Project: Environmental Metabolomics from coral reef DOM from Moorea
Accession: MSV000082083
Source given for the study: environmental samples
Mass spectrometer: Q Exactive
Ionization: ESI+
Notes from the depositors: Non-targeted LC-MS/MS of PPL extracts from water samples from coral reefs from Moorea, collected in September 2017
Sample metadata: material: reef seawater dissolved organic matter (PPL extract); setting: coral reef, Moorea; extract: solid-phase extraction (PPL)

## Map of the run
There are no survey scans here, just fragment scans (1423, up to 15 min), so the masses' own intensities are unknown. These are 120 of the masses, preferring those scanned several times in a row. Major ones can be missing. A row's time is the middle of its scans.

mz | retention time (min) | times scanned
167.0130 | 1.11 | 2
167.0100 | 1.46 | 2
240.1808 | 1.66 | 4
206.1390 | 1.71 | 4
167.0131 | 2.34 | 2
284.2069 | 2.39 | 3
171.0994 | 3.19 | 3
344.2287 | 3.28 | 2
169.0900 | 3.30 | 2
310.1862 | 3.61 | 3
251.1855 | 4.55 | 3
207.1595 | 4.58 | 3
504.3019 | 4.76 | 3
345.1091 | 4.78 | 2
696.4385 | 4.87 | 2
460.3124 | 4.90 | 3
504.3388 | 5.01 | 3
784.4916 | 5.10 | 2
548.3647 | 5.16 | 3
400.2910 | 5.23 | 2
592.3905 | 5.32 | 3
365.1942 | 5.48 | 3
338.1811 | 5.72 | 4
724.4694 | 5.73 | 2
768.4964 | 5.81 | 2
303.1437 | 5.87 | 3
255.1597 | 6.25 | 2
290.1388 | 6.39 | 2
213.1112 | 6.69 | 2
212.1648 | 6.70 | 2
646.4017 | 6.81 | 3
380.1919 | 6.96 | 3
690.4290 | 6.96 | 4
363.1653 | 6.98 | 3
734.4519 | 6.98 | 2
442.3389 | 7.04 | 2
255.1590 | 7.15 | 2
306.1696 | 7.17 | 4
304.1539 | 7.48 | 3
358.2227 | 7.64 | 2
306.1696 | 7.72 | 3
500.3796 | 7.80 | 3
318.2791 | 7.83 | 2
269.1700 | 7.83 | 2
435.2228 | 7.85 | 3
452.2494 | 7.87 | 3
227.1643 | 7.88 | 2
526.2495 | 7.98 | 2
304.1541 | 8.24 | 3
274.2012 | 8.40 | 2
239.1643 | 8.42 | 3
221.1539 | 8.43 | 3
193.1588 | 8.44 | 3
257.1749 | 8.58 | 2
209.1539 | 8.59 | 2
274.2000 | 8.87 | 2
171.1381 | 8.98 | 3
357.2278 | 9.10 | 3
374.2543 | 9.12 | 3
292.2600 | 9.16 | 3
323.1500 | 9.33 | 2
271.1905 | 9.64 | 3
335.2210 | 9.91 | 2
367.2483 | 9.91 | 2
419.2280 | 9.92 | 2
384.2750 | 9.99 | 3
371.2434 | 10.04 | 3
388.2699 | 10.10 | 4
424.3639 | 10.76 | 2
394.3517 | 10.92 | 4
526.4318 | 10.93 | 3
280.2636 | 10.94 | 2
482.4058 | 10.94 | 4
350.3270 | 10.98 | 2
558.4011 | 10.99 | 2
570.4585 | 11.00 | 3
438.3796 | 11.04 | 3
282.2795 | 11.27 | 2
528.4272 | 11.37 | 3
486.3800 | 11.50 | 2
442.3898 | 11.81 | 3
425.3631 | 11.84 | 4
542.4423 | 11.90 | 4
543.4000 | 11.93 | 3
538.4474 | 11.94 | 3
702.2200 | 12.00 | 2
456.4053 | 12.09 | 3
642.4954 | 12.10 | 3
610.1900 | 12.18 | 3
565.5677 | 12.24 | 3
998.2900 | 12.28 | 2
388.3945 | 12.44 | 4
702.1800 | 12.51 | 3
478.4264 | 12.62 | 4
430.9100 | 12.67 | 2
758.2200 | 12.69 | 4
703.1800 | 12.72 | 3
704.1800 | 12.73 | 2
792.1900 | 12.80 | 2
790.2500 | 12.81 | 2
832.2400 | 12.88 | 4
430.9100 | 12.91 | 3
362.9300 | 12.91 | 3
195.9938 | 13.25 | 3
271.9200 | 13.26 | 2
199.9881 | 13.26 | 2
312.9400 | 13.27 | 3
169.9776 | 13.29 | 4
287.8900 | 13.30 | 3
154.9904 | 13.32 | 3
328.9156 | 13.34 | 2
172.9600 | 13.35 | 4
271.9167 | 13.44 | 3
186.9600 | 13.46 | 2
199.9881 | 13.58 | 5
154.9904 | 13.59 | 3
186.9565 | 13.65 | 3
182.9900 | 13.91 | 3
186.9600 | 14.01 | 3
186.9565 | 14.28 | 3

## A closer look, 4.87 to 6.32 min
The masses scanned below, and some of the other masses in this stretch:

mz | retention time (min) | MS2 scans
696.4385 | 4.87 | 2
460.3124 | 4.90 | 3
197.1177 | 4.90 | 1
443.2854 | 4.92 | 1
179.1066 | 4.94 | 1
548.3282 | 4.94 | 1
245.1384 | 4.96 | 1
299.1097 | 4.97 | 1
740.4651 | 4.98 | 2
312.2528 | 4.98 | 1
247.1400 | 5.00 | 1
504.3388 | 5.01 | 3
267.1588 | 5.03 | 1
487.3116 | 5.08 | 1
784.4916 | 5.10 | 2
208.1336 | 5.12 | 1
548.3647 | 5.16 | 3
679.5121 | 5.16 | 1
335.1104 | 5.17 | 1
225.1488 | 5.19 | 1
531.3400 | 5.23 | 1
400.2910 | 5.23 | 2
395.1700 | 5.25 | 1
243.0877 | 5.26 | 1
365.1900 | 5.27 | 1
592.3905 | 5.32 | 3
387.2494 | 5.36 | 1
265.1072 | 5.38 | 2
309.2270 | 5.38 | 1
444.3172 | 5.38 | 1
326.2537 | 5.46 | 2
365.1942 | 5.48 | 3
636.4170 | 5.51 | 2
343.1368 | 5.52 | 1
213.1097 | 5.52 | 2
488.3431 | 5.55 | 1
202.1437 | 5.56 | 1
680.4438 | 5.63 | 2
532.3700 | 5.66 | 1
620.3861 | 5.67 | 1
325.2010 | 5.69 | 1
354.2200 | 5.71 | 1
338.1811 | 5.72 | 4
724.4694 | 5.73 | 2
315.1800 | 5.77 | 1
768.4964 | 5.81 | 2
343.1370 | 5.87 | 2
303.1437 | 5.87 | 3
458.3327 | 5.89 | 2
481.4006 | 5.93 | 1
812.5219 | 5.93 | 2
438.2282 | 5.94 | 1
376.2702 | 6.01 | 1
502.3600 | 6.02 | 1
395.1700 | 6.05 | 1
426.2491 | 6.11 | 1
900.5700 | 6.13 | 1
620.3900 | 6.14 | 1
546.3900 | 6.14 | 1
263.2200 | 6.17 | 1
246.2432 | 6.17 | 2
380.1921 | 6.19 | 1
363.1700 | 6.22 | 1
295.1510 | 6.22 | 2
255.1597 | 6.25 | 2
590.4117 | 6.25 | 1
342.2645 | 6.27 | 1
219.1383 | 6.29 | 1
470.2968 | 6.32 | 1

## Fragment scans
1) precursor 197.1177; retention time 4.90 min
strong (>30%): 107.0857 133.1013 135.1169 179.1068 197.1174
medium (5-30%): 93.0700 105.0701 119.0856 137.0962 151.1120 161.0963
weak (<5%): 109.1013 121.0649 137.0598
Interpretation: [M+H]+ of Loliolide (C11H16O3); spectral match. CC1(C)CC(O)CC2(C)OC(=O)C=C12. Compound class: Benzofurans.
Peak assignments: m/z 197.1174 C11H17O3+ (precursor); m/z 179.1068 C11H15O2+ (loss of H2O); m/z 161.0963 C11H13O+ (loss of 2 H2O); m/z 151.1120 C10H15O+ (loss of CH2O2); m/z 137.0962 C9H13O+ (loss of C2H4O2); m/z 137.0598 C8H9O2+ (loss of C3H8O); m/z 135.1169 C10H15+ (loss of CH2O3); m/z 133.1013 C10H13+ (loss of CH2O2 + H2O); m/z 121.0649 C8H9O+ (loss of C3H8O2); m/z 119.0856 C9H11+ (loss of C2H6O3); m/z 109.1013 C8H13+ (loss of C3H4O3); m/z 107.0857 C8H11+ (loss of C3H6O3); m/z 105.0701 C8H9+ (loss of C3H8O3); m/z 93.0700 C7H9+

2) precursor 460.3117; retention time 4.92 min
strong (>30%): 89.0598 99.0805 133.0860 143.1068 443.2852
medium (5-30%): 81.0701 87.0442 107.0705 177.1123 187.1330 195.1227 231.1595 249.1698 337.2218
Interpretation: Ion C20H46NO10+, likely [M+NH4]+ of C20H42O10; structure open. Estimated probability 1.00. Likely class: Organooxygen compounds.
Peak assignments: m/z 443.2852 C20H43O10+ (loss of NH3); m/z 249.1698 C12H25O5+; m/z 231.1595 C12H23O4+; m/z 195.1227 C8H19O5+; m/z 187.1330 C10H19O3+; m/z 177.1123 C8H17O4+; m/z 143.1068 C8H15O2+; m/z 133.0860 C6H13O3+; m/z 107.0705 C4H11O3+; m/z 99.0805 C6H11O+; m/z 89.0598 C4H9O2+; m/z 87.0442 C4H7O2+; m/z 81.0701 C6H9+

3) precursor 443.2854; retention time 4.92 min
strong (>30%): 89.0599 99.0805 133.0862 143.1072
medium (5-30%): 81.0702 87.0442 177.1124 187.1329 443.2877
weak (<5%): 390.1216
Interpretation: Comes out with scan 2, and together they fit one molecule, C20H42O10, as [M+NH4]+ there and [M+H]+ here. So this ion is probably C20H43O10+.
Candidates for C20H42O10 [M+H]+, with the chance of each: CCC(CO)(COCCOCCOCCO)COCCOCCOCCOCCO (in silico) 0.08; CCC(COCCOCCO)(COCCOCCO)COCCOCCOCCO 0.07; CCC(O)COCCOCCOCCOCCOCCOCCOCCOCCO 0.04; OCCOCCOCCOCCOCCCCC(O)COCCOCCOCCO (in silico) 0.03; something else 0.78
Peak assignments: m/z 443.2877 C20H43O10+ (precursor); m/z 187.1329 C10H19O3+; m/z 177.1124 C8H17O4+; m/z 143.1072 C8H15O2+; m/z 133.0862 C6H13O3+; m/z 99.0805 C6H11O+; m/z 89.0599 C4H9O2+; m/z 87.0442 C4H7O2+; m/z 81.0702 C6H9+

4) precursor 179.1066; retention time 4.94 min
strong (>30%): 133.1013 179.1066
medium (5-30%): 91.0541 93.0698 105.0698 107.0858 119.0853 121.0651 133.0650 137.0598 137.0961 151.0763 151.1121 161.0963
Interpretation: Elutes with scan 1, and the two masses fit one molecule, C11H16O3, as [M+H]+ there and [M+H-H2O]+ here. So this ion is probably C11H15O2+.
Peak assignments: m/z 179.1066 C11H15O2+ (precursor); m/z 161.0963 C11H13O+ (loss of H2O); m/z 151.1121 C10H15O+ (loss of CO); m/z 151.0763 C9H11O2+ (loss of C2H4); m/z 137.0961 C9H13O+ (loss of C2H2O); m/z 137.0598 C8H9O2+ (loss of C3H6); m/z 133.1013 C10H13+ (loss of CH2O2); m/z 133.0650 C9H9O+ (loss of C2H6O); m/z 121.0651 C8H9O+ (loss of C3H6O); m/z 119.0853 C9H11+ (loss of C2H4O2); m/z 107.0858 C8H11+ (loss of C3H4O2); m/z 105.0698 C8H9+ (loss of C3H6O2); m/z 93.0698 C7H9+ (loss of C4H6O2); m/z 91.0541 C7H7+ (loss of C4H8O2)

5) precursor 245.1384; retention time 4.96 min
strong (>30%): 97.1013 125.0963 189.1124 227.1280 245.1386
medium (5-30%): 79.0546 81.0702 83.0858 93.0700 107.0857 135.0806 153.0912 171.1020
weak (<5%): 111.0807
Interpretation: The ion is C12H21O5+. Estimated probability 0.99.
Peak assignments: m/z 245.1386 C12H21O5+ (precursor); m/z 227.1280 C12H19O4+ (loss of H2O); m/z 189.1124 C9H17O4+ (loss of C3H4O); m/z 171.1020 C9H15O3+ (loss of C3H6O2); m/z 153.0912 C9H13O2+ (loss of C3H8O3); m/z 135.0806 C9H11O+; m/z 125.0963 C8H13O+; m/z 111.0807 C7H11O+; m/z 107.0857 C8H11+; m/z 97.1013 C7H13+; m/z 93.0700 C7H9+; m/z 83.0858 C6H11+; m/z 81.0702 C6H9+; m/z 79.0546 C6H7+

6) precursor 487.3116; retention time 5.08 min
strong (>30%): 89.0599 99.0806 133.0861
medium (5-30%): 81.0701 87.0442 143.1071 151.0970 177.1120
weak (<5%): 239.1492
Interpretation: The ion is C22H47O11+. Estimated probability 0.98. Likely class: Organooxygen compounds.
Peak assignments: m/z 239.1492 C10H23O6+; m/z 177.1120 C8H17O4+; m/z 151.0970 C6H15O4+; m/z 143.1071 C8H15O2+; m/z 133.0861 C6H13O3+; m/z 99.0806 C6H11O+; m/z 89.0599 C4H9O2+; m/z 87.0442 C4H7O2+; m/z 81.0701 C6H9+

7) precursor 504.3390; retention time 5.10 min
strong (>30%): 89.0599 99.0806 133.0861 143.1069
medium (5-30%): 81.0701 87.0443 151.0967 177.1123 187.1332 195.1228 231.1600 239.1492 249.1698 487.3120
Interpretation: Ion C22H50NO11+, likely [M+NH4]+ of C22H46O11; structure open. Estimated probability 1.00. Likely class: Organooxygen compounds.
Peak assignments: m/z 487.3120 C22H47O11+ (loss of NH3); m/z 249.1698 C12H25O5+; m/z 239.1492 C10H23O6+; m/z 231.1600 C12H23O4+; m/z 195.1228 C8H19O5+; m/z 187.1332 C10H19O3+; m/z 177.1123 C8H17O4+; m/z 151.0967 C6H15O4+; m/z 143.1069 C8H15O2+; m/z 133.0861 C6H13O3+; m/z 99.0806 C6H11O+; m/z 89.0599 C4H9O2+; m/z 87.0443 C4H7O2+; m/z 81.0701 C6H9+

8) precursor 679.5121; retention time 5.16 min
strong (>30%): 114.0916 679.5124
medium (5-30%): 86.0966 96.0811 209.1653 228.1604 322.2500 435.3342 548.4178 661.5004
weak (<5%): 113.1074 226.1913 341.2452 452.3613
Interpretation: The ion is C36H67N6O6+. Estimated probability 0.90.
Peak assignments: m/z 679.5124 C36H67N6O6+ (precursor); m/z 661.5004 C36H65N6O5+ (loss of H2O); m/z 548.4178 C30H54N5O4+; m/z 435.3342 C24H43N4O3+; m/z 322.2500 C18H32N3O2+; m/z 228.1604 C12H22NO3+; m/z 226.1913 C12H24N3O+; m/z 209.1653 C12H21N2O+; m/z 114.0916 C6H12NO+; m/z 113.1074 C6H13N2+; m/z 96.0811 C6H10N+; m/z 86.0966 C5H12N+

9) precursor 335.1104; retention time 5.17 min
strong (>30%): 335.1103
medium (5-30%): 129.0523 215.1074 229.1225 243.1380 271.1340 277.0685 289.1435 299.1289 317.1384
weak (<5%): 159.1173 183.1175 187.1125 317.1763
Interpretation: Ion C15H20NaO7+, likely [M+Na]+ of C15H20O7; structure open. Estimated probability 0.92.
Peak assignments: m/z 335.1103 C15H20NaO7+ (precursor); m/z 277.0685 C12H14NaO6+ (loss of C3H6O); m/z 215.1074 C14H15O2+; m/z 187.1125 C13H15O+; m/z 183.1175 C14H15+; m/z 159.1173 C12H15+; m/z 129.0523 C4H10NaO3+

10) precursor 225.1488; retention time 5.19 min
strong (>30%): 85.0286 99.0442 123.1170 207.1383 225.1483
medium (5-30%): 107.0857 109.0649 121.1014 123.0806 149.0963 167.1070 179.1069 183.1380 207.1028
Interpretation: The ion is C13H21O3+. Estimated probability 1.00.
Peak assignments: m/z 225.1483 C13H21O3+ (precursor); m/z 207.1383 C13H19O2+ (loss of H2O); m/z 183.1380 C11H19O2+ (loss of C2H2O); m/z 179.1069 C11H15O2+ (loss of C2H6O); m/z 167.1070 C10H15O2+ (loss of C3H6O); m/z 149.0963 C10H13O+ (loss of C3H8O2); m/z 123.1170 C9H15+; m/z 123.0806 C8H11O+; m/z 121.1014 C9H13+; m/z 109.0649 C7H9O+; m/z 107.0857 C8H11+; m/z 99.0442 C5H7O2+; m/z 85.0286 C4H5O2+

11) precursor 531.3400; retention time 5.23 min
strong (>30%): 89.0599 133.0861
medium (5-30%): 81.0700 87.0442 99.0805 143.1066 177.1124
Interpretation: The ion is C24H51O12+. Estimated probability 0.98. Likely class: Organooxygen compounds.
Peak assignments: m/z 177.1124 C8H17O4+; m/z 143.1066 C8H15O2+; m/z 133.0861 C6H13O3+; m/z 99.0805 C6H11O+; m/z 89.0599 C4H9O2+; m/z 87.0442 C4H7O2+; m/z 81.0700 C6H9+

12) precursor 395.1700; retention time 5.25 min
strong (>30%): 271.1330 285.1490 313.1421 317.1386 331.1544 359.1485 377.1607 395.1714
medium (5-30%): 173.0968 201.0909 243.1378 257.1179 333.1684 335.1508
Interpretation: Ion C20H27O8+, likely [M+H]+ of C20H26O8; structure open. Estimated probability 0.92. Likely class: Prenol lipids.
Peak assignments: m/z 395.1714 C20H27O8+ (precursor); m/z 377.1607 C20H25O7+ (loss of H2O); m/z 359.1485 C20H23O6+ (loss of 2 H2O); m/z 331.1544 C19H23O5+ (loss of CH2O2 + H2O); m/z 317.1386 C18H21O5+ (loss of C2H6O3); m/z 285.1490 C18H21O3+; m/z 271.1330 C17H19O3+; m/z 257.1179 C16H17O3+; m/z 243.1378 C16H19O2+; m/z 201.0909 C13H13O2+; m/z 173.0968 C12H13O+

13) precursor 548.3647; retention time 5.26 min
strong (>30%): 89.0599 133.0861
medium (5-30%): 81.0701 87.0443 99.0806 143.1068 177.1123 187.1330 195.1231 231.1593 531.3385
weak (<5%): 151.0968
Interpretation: Ion C24H54NO12+, likely [M+NH4]+ of C24H50O12; structure open. Estimated probability 0.99. Likely class: Organooxygen compounds.
Peak assignments: m/z 531.3385 C24H51O12+ (loss of NH3); m/z 231.1593 C12H23O4+; m/z 195.1231 C8H19O5+; m/z 187.1330 C10H19O3+; m/z 177.1123 C8H17O4+; m/z 151.0968 C6H15O4+; m/z 143.1068 C8H15O2+; m/z 133.0861 C6H13O3+; m/z 99.0806 C6H11O+; m/z 89.0599 C4H9O2+; m/z 87.0443 C4H7O2+; m/z 81.0701 C6H9+

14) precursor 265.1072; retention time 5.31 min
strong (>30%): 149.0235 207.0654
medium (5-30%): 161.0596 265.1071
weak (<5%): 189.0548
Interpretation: The ion is C14H17O5+. Estimated probability 1.00.
Peak assignments: m/z 265.1071 C14H17O5+ (precursor); m/z 207.0654 C11H11O4+ (loss of C3H6O); m/z 189.0548 C11H9O3+ (loss of C3H8O2); m/z 161.0596 C10H9O2+; m/z 149.0235 C8H5O3+

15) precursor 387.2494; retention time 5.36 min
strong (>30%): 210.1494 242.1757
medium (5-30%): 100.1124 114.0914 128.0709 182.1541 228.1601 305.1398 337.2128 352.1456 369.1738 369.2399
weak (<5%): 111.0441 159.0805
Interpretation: Ion C19H35N2O6+, likely [M+H]+ of C19H34N2O6; structure open. Estimated probability 0.95.
Peak assignments: m/z 369.2399 C19H33N2O5+ (loss of H2O); m/z 337.2128 C18H29N2O4+; m/z 242.1757 C13H24NO3+; m/z 228.1601 C12H22NO3+; m/z 210.1494 C12H20NO2+; m/z 182.1541 C11H20NO+; m/z 159.0805 C11H11O+; m/z 128.0709 C6H10NO2+; m/z 114.0914 C6H12NO+; m/z 111.0441 C6H7O2+; m/z 100.1124 C6H14N+

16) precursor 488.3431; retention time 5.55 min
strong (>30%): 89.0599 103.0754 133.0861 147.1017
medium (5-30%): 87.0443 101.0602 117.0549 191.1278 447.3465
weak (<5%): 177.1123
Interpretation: Ion C22H50NO10+, likely [M+NH4]+ of C22H46O10; structure open. Estimated probability 0.99. Likely class: Organooxygen compounds.
Peak assignments: m/z 191.1278 C9H19O4+; m/z 177.1123 C8H17O4+; m/z 147.1017 C7H15O3+; m/z 133.0861 C6H13O3+; m/z 117.0549 C5H9O3+; m/z 103.0754 C5H11O2+; m/z 101.0602 C5H9O2+; m/z 89.0599 C4H9O2+; m/z 87.0443 C4H7O2+

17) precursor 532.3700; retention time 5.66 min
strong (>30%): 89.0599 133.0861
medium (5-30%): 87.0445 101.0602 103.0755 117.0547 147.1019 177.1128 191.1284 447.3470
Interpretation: Ion C24H54NO11+, likely [M+NH4]+ of C24H50O11; structure open. Estimated probability 0.97. Likely class: Organooxygen compounds.
Candidates for C24H50O11 [M+NH4]+, with the chance of each: COCCOCCOCCOCCOCCOCCOCCOCCOCCOCCOC(C)C 0.11; something else 0.89
Peak assignments: m/z 191.1284 C9H19O4+; m/z 177.1128 C8H17O4+; m/z 147.1019 C7H15O3+; m/z 133.0861 C6H13O3+; m/z 117.0547 C5H9O3+; m/z 103.0755 C5H11O2+; m/z 101.0602 C5H9O2+; m/z 89.0599 C4H9O2+; m/z 87.0445 C4H7O2+

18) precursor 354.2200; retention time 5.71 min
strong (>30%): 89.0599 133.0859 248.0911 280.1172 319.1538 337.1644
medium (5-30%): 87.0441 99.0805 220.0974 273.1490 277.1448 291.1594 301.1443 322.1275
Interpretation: Fragments with one fitting formula: 133.0859 C6H13O3+, 99.0805 C6H11O+, 89.0599 C4H9O2+, 87.0441 C4H7O2+.

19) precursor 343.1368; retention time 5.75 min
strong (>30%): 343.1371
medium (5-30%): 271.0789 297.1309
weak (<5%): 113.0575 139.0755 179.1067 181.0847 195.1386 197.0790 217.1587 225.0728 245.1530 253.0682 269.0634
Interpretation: Ion C14H24NaO8+, likely [M+Na]+ of C14H24O8; structure open. Estimated probability 0.96.
Peak assignments: m/z 343.1371 C14H24NaO8+ (precursor); m/z 297.1309 C13H22NaO6+ (loss of CH2O2); m/z 271.0789 C10H16NaO7+ (loss of C4H8O); m/z 269.0634 C10H14NaO7+ (loss of C4H10O); m/z 253.0682 C10H14NaO6+ (loss of C4H10O2); m/z 225.0728 C9H14NaO5+; m/z 197.0790 C8H14NaO4+; m/z 195.1386 C12H19O2+; m/z 181.0847 C8H14NaO3+; m/z 179.1067 C11H15O2+; m/z 139.0755 C8H11O2+; m/z 113.0575 C4H10NaO2+

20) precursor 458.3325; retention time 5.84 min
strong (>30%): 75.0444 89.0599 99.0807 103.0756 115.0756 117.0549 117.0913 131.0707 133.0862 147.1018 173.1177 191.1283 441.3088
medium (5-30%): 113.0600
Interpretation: Ion C21H48NO9+, likely [M+NH4]+ of C21H44O9; structure open. Estimated probability 0.96.
Peak assignments: m/z 191.1283 C9H19O4+; m/z 173.1177 C9H17O3+; m/z 147.1018 C7H15O3+; m/z 133.0862 C6H13O3+; m/z 131.0707 C6H11O3+; m/z 117.0913 C6H13O2+; m/z 117.0549 C5H9O3+; m/z 115.0756 C6H11O2+; m/z 113.0600 C6H9O2+; m/z 103.0756 C5H11O2+; m/z 99.0807 C6H11O+; m/z 89.0599 C4H9O2+; m/z 75.0444 C3H7O2+

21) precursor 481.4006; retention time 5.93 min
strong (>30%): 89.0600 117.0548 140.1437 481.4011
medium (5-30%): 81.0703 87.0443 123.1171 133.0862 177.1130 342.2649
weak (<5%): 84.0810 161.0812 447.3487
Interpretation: Ion C28H53N2O4+, likely [M+H]+ of C28H52N2O4; structure open. Estimated probability 0.92. Likely class: Fatty Acyls.
Candidates for C28H52N2O4 [M+H]+, with the chance of each: Bis(2,2,6,6-tetramethyl-4-piperidyl)sebacate, CC1(C)CC(OC(=O)CCCCCCCCC(=O)OC2CC(C)(C)NC(C)(C)C2)CC(C)(C)N1 0.18; CC1(C)CC(OC(=O)C(CCCCCCCC(=O)O)C2CC(C)(C)NC(C)(C)C2)CC(C)(C)N1 0.04; CCCCCCCC(C(=O)OC1CC(C)(C)NC(C)(C)C1)C(=O)OC1CC(C)(C)NC(C)(C)C1 0.04; something else 0.74
Peak assignments: m/z 481.4011 C28H53N2O4+ (precursor); m/z 342.2649 C19H36NO4+; m/z 161.0812 C7H13O4+; m/z 140.1437 C9H18N+; m/z 123.1171 C9H15+; m/z 117.0548 C5H9O3+; m/z 87.0443 C4H7O2+; m/z 84.0810 C5H10N+; m/z 81.0703 C6H9+

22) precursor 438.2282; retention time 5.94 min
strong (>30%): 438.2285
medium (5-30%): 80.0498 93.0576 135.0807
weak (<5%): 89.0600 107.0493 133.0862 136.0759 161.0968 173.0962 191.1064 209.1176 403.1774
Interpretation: Ion C26H32NO5+, likely [M]+ of C26H32NO5; structure open. Estimated probability 0.96. Likely class: Benzene and substituted derivatives.
Candidates for C26H32NO5 [M]+, with the chance of each: CC(C)(c1ccc(OCC(O)CO)cc1)c1ccc(OCC(O)C[n+]2ccccc2)cc1 (in silico) 0.20; something else 0.80
Peak assignments: m/z 438.2285 C26H32NO5+ (precursor); m/z 209.1176 C12H17O3+; m/z 191.1064 C12H15O2+; m/z 173.0962 C12H13O+; m/z 161.0968 C11H13O+; m/z 136.0759 C8H10NO+; m/z 135.0807 C9H11O+; m/z 107.0493 C7H7O+; m/z 93.0576 C6H7N+•; m/z 80.0498 C5H6N+

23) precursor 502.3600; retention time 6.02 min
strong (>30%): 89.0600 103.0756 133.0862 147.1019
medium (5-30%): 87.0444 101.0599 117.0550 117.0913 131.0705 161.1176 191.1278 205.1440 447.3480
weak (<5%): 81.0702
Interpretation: Ion C23H52NO10+, likely [M+NH4]+ of C23H48O10; structure open. Estimated probability 0.96. Likely class: Organooxygen compounds.
Peak assignments: m/z 205.1440 C10H21O4+; m/z 191.1278 C9H19O4+; m/z 161.1176 C8H17O3+; m/z 147.1019 C7H15O3+; m/z 133.0862 C6H13O3+; m/z 131.0705 C6H11O3+; m/z 117.0913 C6H13O2+; m/z 117.0550 C5H9O3+; m/z 103.0756 C5H11O2+; m/z 101.0599 C5H9O2+; m/z 89.0600 C4H9O2+; m/z 87.0444 C4H7O2+; m/z 81.0702 C6H9+

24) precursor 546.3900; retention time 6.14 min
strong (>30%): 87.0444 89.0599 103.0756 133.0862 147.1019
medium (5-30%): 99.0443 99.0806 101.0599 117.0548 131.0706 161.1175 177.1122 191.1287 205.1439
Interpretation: Fragments with one fitting formula: 161.1175 C8H17O3+, 147.1019 C7H15O3+, 133.0862 C6H13O3+, 131.0706 C6H11O3+, 117.0548 C5H9O3+, 103.0756 C5H11O2+, 101.0599 C5H9O2+, 99.0806 C6H11O+, 99.0443 C5H7O2+, 89.0599 C4H9O2+, 87.0444 C4H7O2+.

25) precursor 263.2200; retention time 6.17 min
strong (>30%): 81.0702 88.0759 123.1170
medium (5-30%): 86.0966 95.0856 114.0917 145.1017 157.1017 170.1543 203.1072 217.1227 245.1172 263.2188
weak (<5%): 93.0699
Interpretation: Fragments with one fitting formula: 86.0966 C5H12N+.

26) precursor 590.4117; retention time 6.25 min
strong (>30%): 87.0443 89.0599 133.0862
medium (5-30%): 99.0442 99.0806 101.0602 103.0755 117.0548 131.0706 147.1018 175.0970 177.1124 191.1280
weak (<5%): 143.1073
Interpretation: Ion C27H60NO12+, likely [M+NH4]+ of C27H56O12; structure open. Estimated probability 0.98. Likely class: Organooxygen compounds.
Peak assignments: m/z 191.1280 C9H19O4+; m/z 177.1124 C8H17O4+; m/z 175.0970 C8H15O4+; m/z 147.1018 C7H15O3+; m/z 143.1073 C8H15O2+; m/z 133.0862 C6H13O3+; m/z 131.0706 C6H11O3+; m/z 117.0548 C5H9O3+; m/z 103.0755 C5H11O2+; m/z 101.0602 C5H9O2+; m/z 99.0806 C6H11O+; m/z 99.0442 C5H7O2+; m/z 89.0599 C4H9O2+; m/z 87.0443 C4H7O2+

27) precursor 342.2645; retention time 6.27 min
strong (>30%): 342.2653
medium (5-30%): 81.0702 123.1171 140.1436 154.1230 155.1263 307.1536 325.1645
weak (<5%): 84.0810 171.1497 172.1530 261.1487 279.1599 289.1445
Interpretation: The ion is C19H36NO4+. Estimated probability 1.00. Likely class: Fatty Acyls.
Peak assignments: m/z 342.2653 C19H36NO4+ (precursor); m/z 154.1230 C9H16NO+; m/z 140.1436 C9H18N+; m/z 123.1171 C9H15+; m/z 84.0810 C5H10N+; m/z 81.0702 C6H9+

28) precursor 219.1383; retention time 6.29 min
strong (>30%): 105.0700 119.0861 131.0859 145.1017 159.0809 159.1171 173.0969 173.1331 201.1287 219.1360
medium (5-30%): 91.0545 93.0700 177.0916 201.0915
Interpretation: Precursor loses H2O to 201.1287, CH2O2 to 173.1331, C2H6O to 173.0969, C2H4O2 to 159.1171. Fragments with one fitting formula: 173.1331 C13H17+, 159.1171 C12H15+, 145.1017 C11H13+, 131.0859 C10H11+, 119.0861 C9H11+, 105.0700 C8H9+, 93.0700 C7H9+, 91.0545 C7H7+.

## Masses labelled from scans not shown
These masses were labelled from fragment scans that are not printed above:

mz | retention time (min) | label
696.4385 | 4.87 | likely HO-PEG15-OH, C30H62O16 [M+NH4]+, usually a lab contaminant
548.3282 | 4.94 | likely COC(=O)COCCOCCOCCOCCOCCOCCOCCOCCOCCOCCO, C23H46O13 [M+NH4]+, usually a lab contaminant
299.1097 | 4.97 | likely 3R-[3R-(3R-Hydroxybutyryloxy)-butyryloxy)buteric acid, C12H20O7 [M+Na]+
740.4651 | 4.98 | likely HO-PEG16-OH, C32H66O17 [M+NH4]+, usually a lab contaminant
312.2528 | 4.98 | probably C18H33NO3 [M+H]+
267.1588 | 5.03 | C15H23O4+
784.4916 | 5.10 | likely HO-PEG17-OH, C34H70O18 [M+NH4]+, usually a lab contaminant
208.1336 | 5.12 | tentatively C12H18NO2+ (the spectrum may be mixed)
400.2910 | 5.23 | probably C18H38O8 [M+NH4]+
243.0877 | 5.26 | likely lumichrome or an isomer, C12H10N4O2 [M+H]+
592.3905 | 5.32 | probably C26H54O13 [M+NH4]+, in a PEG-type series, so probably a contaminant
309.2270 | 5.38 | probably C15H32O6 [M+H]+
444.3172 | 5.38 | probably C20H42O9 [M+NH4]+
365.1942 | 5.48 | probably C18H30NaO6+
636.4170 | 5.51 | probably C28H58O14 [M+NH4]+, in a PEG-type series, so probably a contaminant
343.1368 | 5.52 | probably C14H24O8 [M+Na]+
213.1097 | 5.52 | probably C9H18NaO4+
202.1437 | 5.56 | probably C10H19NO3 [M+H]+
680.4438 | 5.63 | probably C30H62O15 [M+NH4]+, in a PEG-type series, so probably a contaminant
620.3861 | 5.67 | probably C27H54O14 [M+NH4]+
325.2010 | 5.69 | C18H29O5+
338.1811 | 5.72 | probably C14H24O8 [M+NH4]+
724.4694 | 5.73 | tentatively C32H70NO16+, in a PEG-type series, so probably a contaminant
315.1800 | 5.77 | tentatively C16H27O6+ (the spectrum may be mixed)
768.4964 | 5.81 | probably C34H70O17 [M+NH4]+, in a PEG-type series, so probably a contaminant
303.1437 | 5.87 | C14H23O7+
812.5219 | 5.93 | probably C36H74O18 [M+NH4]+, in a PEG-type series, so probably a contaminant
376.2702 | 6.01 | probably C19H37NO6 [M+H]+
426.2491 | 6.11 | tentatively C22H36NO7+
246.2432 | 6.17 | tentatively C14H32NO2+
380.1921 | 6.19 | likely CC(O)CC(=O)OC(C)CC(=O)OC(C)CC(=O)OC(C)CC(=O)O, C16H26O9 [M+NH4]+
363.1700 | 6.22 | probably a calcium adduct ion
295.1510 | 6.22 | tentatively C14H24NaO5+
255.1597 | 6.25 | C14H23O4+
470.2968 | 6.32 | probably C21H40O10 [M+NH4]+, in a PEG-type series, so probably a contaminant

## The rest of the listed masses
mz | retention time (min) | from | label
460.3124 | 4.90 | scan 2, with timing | probably [M+NH4]+ of the molecule that gives 443.2854 (C20H42O10), in a PEG-type series, so probably a contaminant
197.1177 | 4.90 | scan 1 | putatively Loliolide, C11H16O3 [M+H]+
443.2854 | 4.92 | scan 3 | probably C20H42O10 [M+H]+, in a PEG-type series, so probably a contaminant
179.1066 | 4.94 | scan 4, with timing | probably [M+H-H2O]+ of the molecule that gives 197.1177 (putatively Loliolide)
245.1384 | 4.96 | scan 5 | C12H21O5+
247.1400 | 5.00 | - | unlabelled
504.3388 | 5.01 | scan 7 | probably C22H46O11 [M+NH4]+, in a PEG-type series, so probably a contaminant
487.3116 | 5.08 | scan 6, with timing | probably [M+H]+ of the molecule that gives 504.3388 (C22H46O11), in a PEG-type series, so probably a contaminant
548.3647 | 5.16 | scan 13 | probably C24H50O12 [M+NH4]+, in a PEG-type series, so probably a contaminant
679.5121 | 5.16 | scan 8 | C36H67N6O6+
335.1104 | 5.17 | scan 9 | probably C15H20O7 [M+Na]+
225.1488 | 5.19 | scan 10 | C13H21O3+
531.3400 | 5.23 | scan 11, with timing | probably [M+H]+ of the molecule that gives 548.3647 (C24H50O12), in a PEG-type series, so probably a contaminant
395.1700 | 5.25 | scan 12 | probably C20H26O8 [M+H]+
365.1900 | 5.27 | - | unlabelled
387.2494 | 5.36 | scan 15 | probably C19H34N2O6 [M+H]+
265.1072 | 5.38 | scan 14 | C14H17O5+
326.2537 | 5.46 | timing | probably [M+NH4]+ of the molecule that gives 309.2270 (C15H32O6)
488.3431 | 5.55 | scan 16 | probably C22H46O10 [M+NH4]+
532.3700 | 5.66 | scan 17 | probably C24H50O11 [M+NH4]+
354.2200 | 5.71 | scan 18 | unlabelled
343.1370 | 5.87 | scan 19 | probably C14H24O8 [M+Na]+
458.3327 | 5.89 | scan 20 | probably C21H44O9 [M+NH4]+
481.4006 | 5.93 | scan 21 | probably C28H52N2O4 [M+H]+
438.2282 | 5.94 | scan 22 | probably C26H32NO5 [M]+
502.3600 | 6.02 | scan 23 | probably C23H48O10 [M+NH4]+
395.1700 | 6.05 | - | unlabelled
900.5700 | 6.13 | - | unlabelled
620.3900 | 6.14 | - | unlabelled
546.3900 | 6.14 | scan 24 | unlabelled
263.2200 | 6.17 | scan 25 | unlabelled
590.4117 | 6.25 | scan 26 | probably C27H56O12 [M+NH4]+
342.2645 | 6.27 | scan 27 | C19H36NO4+
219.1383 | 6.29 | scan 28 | unlabelled

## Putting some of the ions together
- At 4.90 min, 2 masses probably come from one molecule, putatively Loliolide (C11H16O3): 197.1177 [M+H]+ and 179.1066 [M+H-H2O]+.
- At 4.92 min, 2 masses probably come from one molecule, C20H42O10, in a PEG-type series, so probably a contaminant: 443.2854 [M+H]+ and 460.3124 [M+NH4]+.
- At 5.01 min, 2 masses probably come from one molecule, C22H46O11, in a PEG-type series, so probably a contaminant: 504.3388 [M+NH4]+ and 487.3116 [M+H]+.
- At 5.16 min, 2 masses probably come from one molecule, C24H50O12, in a PEG-type series, so probably a contaminant: 548.3647 [M+NH4]+ and 531.3400 [M+H]+.
- At 5.38 min, 2 masses probably come from one molecule, C15H32O6: 309.2270 [M+H]+ and 326.2537 [M+NH4]+.